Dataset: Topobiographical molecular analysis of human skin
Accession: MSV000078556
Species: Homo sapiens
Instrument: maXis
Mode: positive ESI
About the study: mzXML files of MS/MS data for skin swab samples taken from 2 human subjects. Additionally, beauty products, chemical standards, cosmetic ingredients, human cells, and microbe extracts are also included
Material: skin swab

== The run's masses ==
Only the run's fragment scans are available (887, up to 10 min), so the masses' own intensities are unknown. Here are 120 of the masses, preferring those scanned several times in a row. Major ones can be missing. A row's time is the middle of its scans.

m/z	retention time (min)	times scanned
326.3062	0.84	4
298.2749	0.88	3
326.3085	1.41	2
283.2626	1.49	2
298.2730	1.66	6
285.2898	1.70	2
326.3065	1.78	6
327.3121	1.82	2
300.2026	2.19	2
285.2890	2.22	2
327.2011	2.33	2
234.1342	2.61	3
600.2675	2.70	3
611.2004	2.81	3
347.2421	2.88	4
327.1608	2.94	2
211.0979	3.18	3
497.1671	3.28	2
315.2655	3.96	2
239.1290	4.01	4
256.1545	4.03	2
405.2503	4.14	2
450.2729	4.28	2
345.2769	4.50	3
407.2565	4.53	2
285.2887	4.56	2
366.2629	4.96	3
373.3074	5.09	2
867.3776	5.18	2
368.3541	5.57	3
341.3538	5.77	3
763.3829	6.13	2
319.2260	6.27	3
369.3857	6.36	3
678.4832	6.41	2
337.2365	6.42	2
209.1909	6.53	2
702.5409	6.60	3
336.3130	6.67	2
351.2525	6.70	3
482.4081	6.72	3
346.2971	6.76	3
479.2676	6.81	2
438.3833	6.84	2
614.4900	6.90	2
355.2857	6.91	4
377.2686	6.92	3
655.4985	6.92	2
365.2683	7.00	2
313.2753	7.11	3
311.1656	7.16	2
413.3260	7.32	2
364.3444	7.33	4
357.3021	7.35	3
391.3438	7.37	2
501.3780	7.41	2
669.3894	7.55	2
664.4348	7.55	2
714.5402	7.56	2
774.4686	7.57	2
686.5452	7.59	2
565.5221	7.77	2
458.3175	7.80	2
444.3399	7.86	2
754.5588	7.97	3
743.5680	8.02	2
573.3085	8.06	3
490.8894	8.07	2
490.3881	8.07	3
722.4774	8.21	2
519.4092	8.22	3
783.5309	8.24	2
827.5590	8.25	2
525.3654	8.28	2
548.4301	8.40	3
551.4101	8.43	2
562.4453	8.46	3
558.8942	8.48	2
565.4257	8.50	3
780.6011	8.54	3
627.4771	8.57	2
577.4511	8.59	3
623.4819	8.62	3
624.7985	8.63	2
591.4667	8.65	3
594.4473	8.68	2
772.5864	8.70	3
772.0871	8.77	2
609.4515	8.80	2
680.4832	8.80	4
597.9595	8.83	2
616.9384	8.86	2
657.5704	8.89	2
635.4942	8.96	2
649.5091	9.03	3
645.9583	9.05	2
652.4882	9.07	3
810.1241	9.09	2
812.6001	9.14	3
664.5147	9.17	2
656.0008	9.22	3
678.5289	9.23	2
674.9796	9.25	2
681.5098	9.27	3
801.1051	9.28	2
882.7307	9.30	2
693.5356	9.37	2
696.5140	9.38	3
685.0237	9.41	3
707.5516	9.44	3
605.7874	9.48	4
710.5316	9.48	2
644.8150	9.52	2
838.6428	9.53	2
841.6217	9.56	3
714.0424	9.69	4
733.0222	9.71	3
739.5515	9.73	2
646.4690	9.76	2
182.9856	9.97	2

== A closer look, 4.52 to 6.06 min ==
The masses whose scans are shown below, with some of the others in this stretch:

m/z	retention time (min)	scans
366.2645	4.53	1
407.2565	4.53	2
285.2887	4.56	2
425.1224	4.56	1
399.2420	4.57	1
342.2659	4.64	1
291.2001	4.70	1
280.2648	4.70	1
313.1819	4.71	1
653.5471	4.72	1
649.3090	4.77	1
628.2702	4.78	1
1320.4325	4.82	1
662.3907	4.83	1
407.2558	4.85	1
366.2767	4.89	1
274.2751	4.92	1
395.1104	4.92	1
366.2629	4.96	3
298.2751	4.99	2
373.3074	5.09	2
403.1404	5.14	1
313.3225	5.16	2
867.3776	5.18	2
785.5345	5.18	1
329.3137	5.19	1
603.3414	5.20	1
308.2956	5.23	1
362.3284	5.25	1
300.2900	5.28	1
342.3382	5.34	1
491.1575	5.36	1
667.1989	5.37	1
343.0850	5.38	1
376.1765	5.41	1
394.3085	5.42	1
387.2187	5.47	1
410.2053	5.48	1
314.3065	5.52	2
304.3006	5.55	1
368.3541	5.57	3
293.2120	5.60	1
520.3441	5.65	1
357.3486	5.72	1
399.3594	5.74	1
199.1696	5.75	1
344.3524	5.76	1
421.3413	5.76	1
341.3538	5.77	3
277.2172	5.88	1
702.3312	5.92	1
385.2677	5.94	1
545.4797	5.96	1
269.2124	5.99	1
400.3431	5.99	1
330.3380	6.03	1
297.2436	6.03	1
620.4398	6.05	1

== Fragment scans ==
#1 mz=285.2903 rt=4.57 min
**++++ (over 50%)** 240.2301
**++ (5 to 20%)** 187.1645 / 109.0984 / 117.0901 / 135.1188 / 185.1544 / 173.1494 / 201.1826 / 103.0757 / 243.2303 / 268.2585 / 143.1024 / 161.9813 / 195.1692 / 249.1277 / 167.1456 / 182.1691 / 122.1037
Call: Best ion formula, uncertain: C17H37N2O+.

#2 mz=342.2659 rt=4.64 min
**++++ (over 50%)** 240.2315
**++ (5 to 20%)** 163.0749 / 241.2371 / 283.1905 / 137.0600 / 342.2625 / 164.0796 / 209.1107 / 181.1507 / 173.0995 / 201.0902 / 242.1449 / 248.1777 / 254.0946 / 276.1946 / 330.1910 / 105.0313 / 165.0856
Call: Best ion formula, uncertain: C19H36NO4+. A better scan would help confirm this.
Peaks:
- 105.0313: C7H5O+
- 137.0600: C8H9O2+
- 163.0749: C10H11O2+
- 240.2315: C15H30NO+
- 276.1946: C17H26NO2+
- 283.1905: C16H27O4+ (loss of C3H9N)
- 342.2625: C19H36NO4+ precursor

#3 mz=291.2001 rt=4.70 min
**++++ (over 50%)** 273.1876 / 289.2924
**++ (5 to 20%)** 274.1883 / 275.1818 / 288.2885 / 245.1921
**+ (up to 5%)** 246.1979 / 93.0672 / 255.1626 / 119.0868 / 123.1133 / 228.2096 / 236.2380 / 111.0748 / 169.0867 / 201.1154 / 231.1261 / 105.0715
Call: Best ion formula, uncertain: C15H31O3S+. A better scan would help confirm this. Much of the strong signal is not assigned to this ion.

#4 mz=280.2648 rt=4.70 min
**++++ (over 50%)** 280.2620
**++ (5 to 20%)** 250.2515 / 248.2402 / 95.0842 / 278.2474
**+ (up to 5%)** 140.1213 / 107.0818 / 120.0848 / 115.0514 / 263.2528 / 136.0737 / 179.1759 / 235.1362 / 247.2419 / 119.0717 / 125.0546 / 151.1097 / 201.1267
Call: Best ion formula, uncertain: C18H34NO+. A better scan would help confirm this.

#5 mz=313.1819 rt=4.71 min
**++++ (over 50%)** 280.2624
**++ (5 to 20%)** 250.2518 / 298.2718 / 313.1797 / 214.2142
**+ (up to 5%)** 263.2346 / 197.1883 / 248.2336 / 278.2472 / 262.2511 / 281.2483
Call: Best ion formula, uncertain: C15H30NaO3S+. This ion alone may not settle the call. Much of the strong signal is not assigned to this ion.

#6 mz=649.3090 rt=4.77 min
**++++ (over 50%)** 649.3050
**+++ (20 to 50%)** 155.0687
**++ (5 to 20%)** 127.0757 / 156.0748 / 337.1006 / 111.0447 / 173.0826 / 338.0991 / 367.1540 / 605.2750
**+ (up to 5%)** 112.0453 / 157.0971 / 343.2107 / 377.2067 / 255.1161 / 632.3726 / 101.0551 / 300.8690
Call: Best ion formula, uncertain: C30H49O15+. This ion alone may not settle the call.
Peaks:
- 111.0447: C6H7O2+
- 127.0757: C7H11O2+
- 155.0687: C8H11O3+
- 255.1161: C20H15+
- 343.2107: C18H31O6+
- 367.1540: C15H27O10+
- 605.2750: C28H45O14+ (loss of C2H4O)
- 649.3050: C30H49O15+ precursor

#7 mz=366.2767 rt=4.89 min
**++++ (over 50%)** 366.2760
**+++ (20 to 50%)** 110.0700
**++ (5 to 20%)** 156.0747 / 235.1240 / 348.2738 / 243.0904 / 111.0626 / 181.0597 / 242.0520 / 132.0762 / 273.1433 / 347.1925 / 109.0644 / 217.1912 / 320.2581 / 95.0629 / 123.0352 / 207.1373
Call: C20H36N3O3+; most likely C20H35N3O3 as [M+H]+. No structure assigned.
Candidates for C20H35N3O3 [M+H]+, with the chance of each:
- C14:0 N-Acyl Histidine, CCCCCCCCCCCCCC(=O)NC(Cc1cnc[nH]1)C(=O)O 0.22
- CCCCCCCCCCCC(=O)NC(Cc1cnc[nH]1)C(=O)OCC 0.05
- His-C14:0, CCCCCCCCCCCCCC(=O)NC(Cc1ncc[nH]1)C(=O)O 0.04
- something else 0.69
Peaks:
- 109.0644: C7H9O+
- 110.0700: C5H8N3+
- 132.0762: C4H10N3O2+
- 156.0747: C6H10N3O2+
- 181.0597: C8H9N2O3+
- 207.1373: C13H19O2+
- 217.1912: C11H25N2O2+
- 366.2760: C20H36N3O3+ precursor

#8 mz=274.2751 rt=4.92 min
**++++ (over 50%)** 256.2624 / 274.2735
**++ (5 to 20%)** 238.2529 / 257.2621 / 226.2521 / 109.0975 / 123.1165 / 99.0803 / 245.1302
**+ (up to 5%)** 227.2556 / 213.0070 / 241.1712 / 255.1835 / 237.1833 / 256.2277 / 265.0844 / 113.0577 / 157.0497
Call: Best ion formula, uncertain: C16H36NO2+.
Peaks:
- 99.0803: C6H11O+
- 123.1165: C9H15+
- 226.2521: C15H32N+ (loss of CH4O2)
- 238.2529: C16H32N+ (loss of 2 H2O)
- 256.2624: C16H34NO+ (loss of H2O)
- 274.2735: C16H36NO2+ precursor

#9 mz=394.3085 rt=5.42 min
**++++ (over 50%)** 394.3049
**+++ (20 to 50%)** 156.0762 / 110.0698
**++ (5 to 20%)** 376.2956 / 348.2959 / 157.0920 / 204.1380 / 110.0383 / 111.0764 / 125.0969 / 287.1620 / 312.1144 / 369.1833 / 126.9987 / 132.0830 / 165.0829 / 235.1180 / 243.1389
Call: [M+H]+ of C22H39N3O3; a weak lead is C16:0 N-Acyl Histidine, CCCCCCCCCCCCCCCC(=O)NC(Cc1cnc[nH]1)C(=O)O or something close to it.
Candidates for C22H39N3O3 [M+H]+, with the chance of each:
- C16:0 N-Acyl Histidine, CCCCCCCCCCCCCCCC(=O)NC(Cc1cnc[nH]1)C(=O)O 0.28
- CCCCCCCCCCCCCC(=O)NC(Cc1cnc[nH]1)C(=O)OCC 0.05
- something else 0.67
Peaks:
- 110.0698: C5H8N3+
- 125.0969: C8H13O+
- 156.0762: C6H10N3O2+
- 204.1380: C13H18NO+
- 348.2959: C21H38N3O+ (loss of CH2O2)
- 376.2956: C22H38N3O2+ (loss of H2O)
- 394.3049: C22H40N3O3+ precursor

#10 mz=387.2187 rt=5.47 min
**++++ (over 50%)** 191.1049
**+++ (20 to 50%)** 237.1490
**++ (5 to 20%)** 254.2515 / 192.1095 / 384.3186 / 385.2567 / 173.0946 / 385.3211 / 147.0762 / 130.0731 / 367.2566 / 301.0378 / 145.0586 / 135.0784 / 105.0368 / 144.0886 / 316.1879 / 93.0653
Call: Tentatively CCOCC(O)COc1ccc(C(C)(C)c2ccc(OCC3CO3)cc2)cc1 (C23H30O5, [M+H]+). A better scan would help confirm this.
Candidates for C23H30O5 [M+H]+, with the chance of each:
- CCOCC(O)COc1ccc(C(C)(C)c2ccc(OCC3CO3)cc2)cc1 0.62
- something else 0.38
Peaks:
- 135.0784: C9H11O+
- 173.0946: C12H13O+
- 191.1049: C12H15O2+
- 237.1490: C14H21O3+

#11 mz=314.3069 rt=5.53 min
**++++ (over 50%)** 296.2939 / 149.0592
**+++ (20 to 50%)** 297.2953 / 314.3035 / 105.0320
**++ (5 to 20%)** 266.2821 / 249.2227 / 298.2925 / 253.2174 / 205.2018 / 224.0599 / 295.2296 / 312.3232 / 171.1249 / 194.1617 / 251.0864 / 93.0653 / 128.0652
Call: The ion is C19H40NO2+.

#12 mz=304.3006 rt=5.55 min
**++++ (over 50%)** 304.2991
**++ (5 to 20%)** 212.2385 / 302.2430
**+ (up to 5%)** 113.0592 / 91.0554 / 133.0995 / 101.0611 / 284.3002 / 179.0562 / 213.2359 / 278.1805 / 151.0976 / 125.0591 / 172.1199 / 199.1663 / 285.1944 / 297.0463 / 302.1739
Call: The ion is C21H38N+.

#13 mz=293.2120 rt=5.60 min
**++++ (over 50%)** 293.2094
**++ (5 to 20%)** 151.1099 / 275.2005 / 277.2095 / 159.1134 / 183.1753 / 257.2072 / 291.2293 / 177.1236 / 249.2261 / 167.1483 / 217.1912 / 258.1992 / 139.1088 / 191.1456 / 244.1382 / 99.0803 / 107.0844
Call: Best ion formula, uncertain: C18H29O3+. A better scan would help confirm this.

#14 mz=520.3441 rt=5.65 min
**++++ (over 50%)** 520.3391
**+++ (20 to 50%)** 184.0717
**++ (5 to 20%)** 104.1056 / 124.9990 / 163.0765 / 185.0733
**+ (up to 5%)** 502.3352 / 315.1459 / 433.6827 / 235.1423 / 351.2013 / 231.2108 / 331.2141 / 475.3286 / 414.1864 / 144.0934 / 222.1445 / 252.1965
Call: Tentatively the lipid LPC 18:2 (C26H50NO7P, [M+H]+).
Peaks:
- 104.1056: C5H14NO+
- 124.9990: C2H6O4P+
- 184.0717: C5H15NO4P+
- 231.2108: C17H27+
- 235.1423: C11H24O3P+
- 252.1965: C15H26NO2+
- 520.3391: C26H51NO7P+ precursor

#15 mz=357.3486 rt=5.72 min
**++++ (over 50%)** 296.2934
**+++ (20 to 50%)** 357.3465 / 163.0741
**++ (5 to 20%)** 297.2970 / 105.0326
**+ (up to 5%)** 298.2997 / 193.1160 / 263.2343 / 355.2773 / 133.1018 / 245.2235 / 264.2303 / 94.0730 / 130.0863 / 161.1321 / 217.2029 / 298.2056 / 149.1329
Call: [M+H]+ of C21H44N2O2; a weak lead is 3-(hexadecanoylamino)-N,N-dimethylpropan-1-amine oxide, CCCCCCCCCCCCCCCC(=O)NCCC[N+](C)(C)[O-] or something close to it. A better scan would help confirm this.
Peaks:
- 296.2934: C19H38NO+ (loss of C2H7NO)
- 357.3465: C21H45N2O2+ precursor

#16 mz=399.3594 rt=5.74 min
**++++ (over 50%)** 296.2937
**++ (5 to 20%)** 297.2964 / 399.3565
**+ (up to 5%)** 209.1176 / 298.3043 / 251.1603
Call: [M+H]+ of C23H46N2O3; probably pendecamaine, CCCCCCCCCCCCCCCC(=O)NCCC[N+](C)(C)CC(=O)[O-] or a near isomer.
Peaks:
- 296.2937: C19H38NO+
- 399.3565: C23H47N2O3+ precursor

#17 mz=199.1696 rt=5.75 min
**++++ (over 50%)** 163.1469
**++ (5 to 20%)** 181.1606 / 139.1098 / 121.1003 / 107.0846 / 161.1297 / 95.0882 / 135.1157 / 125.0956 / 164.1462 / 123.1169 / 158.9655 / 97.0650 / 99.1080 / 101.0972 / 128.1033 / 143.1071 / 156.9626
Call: C12H23O2+; most likely C12H22O2 as [M+H]+. No structure assigned.
Candidates for C12H22O2 [M+H]+, with the chance of each:
- 7-Hexyloxepan-2-one, CCCCCCC1CCCCC(=O)O1 0.11
- 5-Dodecanolide, CCCCCCCC1CCCC(=O)O1 0.10
- 10-Methylundecan-5-olide, CC(C)CCCCC1CCCC(=O)O1 0.04
- something else 0.75
Peaks:
- 97.0650: C6H9O+
- 101.0972: C6H13O+ (loss of C6H10O)
- 107.0846: C8H11+
- 121.1003: C9H13+
- 123.1169: C9H15+ (loss of C3H8O2)
- 125.0956: C8H13O+ (loss of C4H10O)
- 135.1157: C10H15+
- 139.1098: C9H15O+ (loss of C3H8O)
- 143.1071: C8H15O2+ (loss of C4H8)
- 163.1469: C12H19+ (loss of 2 H2O)

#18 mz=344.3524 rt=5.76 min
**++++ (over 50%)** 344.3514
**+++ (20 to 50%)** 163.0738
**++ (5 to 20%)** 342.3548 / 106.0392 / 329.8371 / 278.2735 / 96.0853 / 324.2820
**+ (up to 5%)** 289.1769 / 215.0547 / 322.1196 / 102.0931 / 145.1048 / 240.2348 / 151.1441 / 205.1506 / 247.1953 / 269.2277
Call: Best ion formula, uncertain: C21H46NO2+. A better scan would help confirm this.

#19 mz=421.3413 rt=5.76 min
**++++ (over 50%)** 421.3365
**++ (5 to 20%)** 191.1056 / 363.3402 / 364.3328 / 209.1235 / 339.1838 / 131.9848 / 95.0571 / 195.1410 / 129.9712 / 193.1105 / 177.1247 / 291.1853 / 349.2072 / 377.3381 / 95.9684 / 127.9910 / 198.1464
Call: Elutes with scan 16, and the two masses fit one molecule, C23H46N2O3, as [M+H]+ there and [M+Na]+ here. The ion is then C23H46N2NaO3+.

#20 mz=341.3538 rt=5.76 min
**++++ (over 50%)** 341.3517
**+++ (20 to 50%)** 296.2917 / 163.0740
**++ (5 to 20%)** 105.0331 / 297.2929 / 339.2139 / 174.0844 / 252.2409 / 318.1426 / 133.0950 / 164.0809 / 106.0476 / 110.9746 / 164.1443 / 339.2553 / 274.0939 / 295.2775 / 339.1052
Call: Best ion formula, uncertain: C21H45N2O+. A better scan would help confirm this.

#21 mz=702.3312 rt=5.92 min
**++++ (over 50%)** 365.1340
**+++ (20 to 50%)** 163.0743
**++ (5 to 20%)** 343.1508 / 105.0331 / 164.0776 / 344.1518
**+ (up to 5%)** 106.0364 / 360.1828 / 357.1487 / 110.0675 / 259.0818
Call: Tentatively Di(propylene glycol) dibenzoate, CC(COCC(C)OC(=O)c1ccccc1)OC(=O)c1ccccc1 (C20H22O5, [2M+NH4]+). This ion alone may not settle the call.
Peaks:
- 105.0331: C7H5O+
- 163.0743: C10H11O2+
- 343.1508: C20H23O5+

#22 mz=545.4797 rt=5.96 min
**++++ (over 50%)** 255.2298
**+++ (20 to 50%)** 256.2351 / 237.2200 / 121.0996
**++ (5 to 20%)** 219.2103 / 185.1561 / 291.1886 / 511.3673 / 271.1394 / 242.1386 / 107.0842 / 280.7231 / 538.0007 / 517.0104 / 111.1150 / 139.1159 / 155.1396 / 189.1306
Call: Best ion formula, uncertain: C32H65O6+.
Peaks:
- 107.0842: C8H11+
- 111.1150: C8H15+
- 121.0996: C9H13+
- 219.2103: C16H27+
- 237.2200: C16H29O+
- 255.2298: C16H31O2+

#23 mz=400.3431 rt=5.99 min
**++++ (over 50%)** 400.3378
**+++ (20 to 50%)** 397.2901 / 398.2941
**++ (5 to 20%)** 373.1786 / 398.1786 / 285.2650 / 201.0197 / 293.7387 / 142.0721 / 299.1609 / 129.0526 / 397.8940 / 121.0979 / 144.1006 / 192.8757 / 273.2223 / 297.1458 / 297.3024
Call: Best ion formula, uncertain: C23H46NO4+. A better scan would help confirm this.

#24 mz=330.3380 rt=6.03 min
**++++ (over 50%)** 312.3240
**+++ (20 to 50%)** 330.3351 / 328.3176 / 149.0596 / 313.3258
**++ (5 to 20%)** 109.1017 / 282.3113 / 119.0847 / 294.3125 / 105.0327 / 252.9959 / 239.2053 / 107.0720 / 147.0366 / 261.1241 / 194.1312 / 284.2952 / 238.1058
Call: Best ion formula, uncertain: C20H44NO2+.
Peaks:
- 109.1017: C8H13+
- 282.3113: C19H40N+ (loss of CH4O2)
- 284.2952: C18H38NO+ (loss of C2H6O)
- 294.3125: C20H40N+ (loss of 2 H2O)
- 312.3240: C20H42NO+ (loss of H2O)
- 330.3351: C20H44NO2+ precursor

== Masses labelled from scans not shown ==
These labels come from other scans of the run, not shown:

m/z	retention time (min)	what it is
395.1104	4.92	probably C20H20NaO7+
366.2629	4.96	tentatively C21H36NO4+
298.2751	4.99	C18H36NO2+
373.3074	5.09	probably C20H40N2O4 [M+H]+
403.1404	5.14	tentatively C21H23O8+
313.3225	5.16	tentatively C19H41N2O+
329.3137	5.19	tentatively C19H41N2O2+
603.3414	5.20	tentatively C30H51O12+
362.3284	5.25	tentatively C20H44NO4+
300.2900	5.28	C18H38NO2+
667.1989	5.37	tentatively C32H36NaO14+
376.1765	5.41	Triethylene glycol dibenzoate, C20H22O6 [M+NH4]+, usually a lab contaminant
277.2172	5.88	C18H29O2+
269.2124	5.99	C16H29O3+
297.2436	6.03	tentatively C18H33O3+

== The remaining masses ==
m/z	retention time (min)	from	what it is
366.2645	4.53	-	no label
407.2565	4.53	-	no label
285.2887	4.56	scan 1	tentatively C17H37N2O+
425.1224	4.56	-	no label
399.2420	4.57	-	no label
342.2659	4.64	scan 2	tentatively C19H36NO4+
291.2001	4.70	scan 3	tentatively C15H31O3S+ (the spectrum may be mixed)
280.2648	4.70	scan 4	tentatively C18H34NO+
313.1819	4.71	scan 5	tentatively C15H30NaO3S+ (the spectrum may be mixed)
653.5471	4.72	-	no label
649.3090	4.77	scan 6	tentatively C30H49O15+
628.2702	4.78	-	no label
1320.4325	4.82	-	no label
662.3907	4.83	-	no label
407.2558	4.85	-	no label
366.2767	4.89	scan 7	probably C20H35N3O3 [M+H]+
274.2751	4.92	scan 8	tentatively C16H36NO2+
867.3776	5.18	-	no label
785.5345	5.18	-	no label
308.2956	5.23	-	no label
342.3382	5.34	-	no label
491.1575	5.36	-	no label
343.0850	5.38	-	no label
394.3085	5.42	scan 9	tentatively C16:0 N-Acyl Histidine or an isomer, C22H39N3O3 [M+H]+
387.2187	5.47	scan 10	tentatively CCOCC(O)COc1ccc(C(C)(C)c2ccc(OCC3CO3)cc2)cc1, C23H30O5 [M+H]+
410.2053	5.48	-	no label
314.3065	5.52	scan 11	probably C19H40NO2+
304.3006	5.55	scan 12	probably C21H38N+
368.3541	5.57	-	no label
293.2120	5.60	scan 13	tentatively C18H29O3+
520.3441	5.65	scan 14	tentatively LPC 18:2, C26H50NO7P [M+H]+
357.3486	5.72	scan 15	tentatively 3-(hexadecanoylamino)-N,N-dimethylpropan-1-amine oxide or an isomer, C21H44N2O2 [M+H]+, usually a lab contaminant
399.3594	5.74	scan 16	likely pendecamaine or an isomer, C23H46N2O3 [M+H]+, usually a lab contaminant
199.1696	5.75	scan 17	probably C12H22O2 [M+H]+
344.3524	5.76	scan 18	tentatively C21H46NO2+
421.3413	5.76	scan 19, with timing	probably [M+Na]+ of the molecule that gives 399.3594 (likely pendecamaine or an isomer), usually a lab contaminant
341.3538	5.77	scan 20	tentatively C21H45N2O+
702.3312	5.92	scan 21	tentatively Di(propylene glycol) dibenzoate, C20H22O5 [2M+NH4]+, usually a lab contaminant
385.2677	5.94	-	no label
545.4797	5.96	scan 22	tentatively C32H65O6+
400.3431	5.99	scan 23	tentatively C23H46NO4+
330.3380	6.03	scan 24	tentatively C20H44NO2+
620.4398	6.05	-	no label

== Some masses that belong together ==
- At 5.74 min, 2 masses probably come from one molecule, likely pendecamaine or an isomer (C23H46N2O3), usually a lab contaminant: 399.3594 [M+H]+ and 421.3413 [M+Na]+.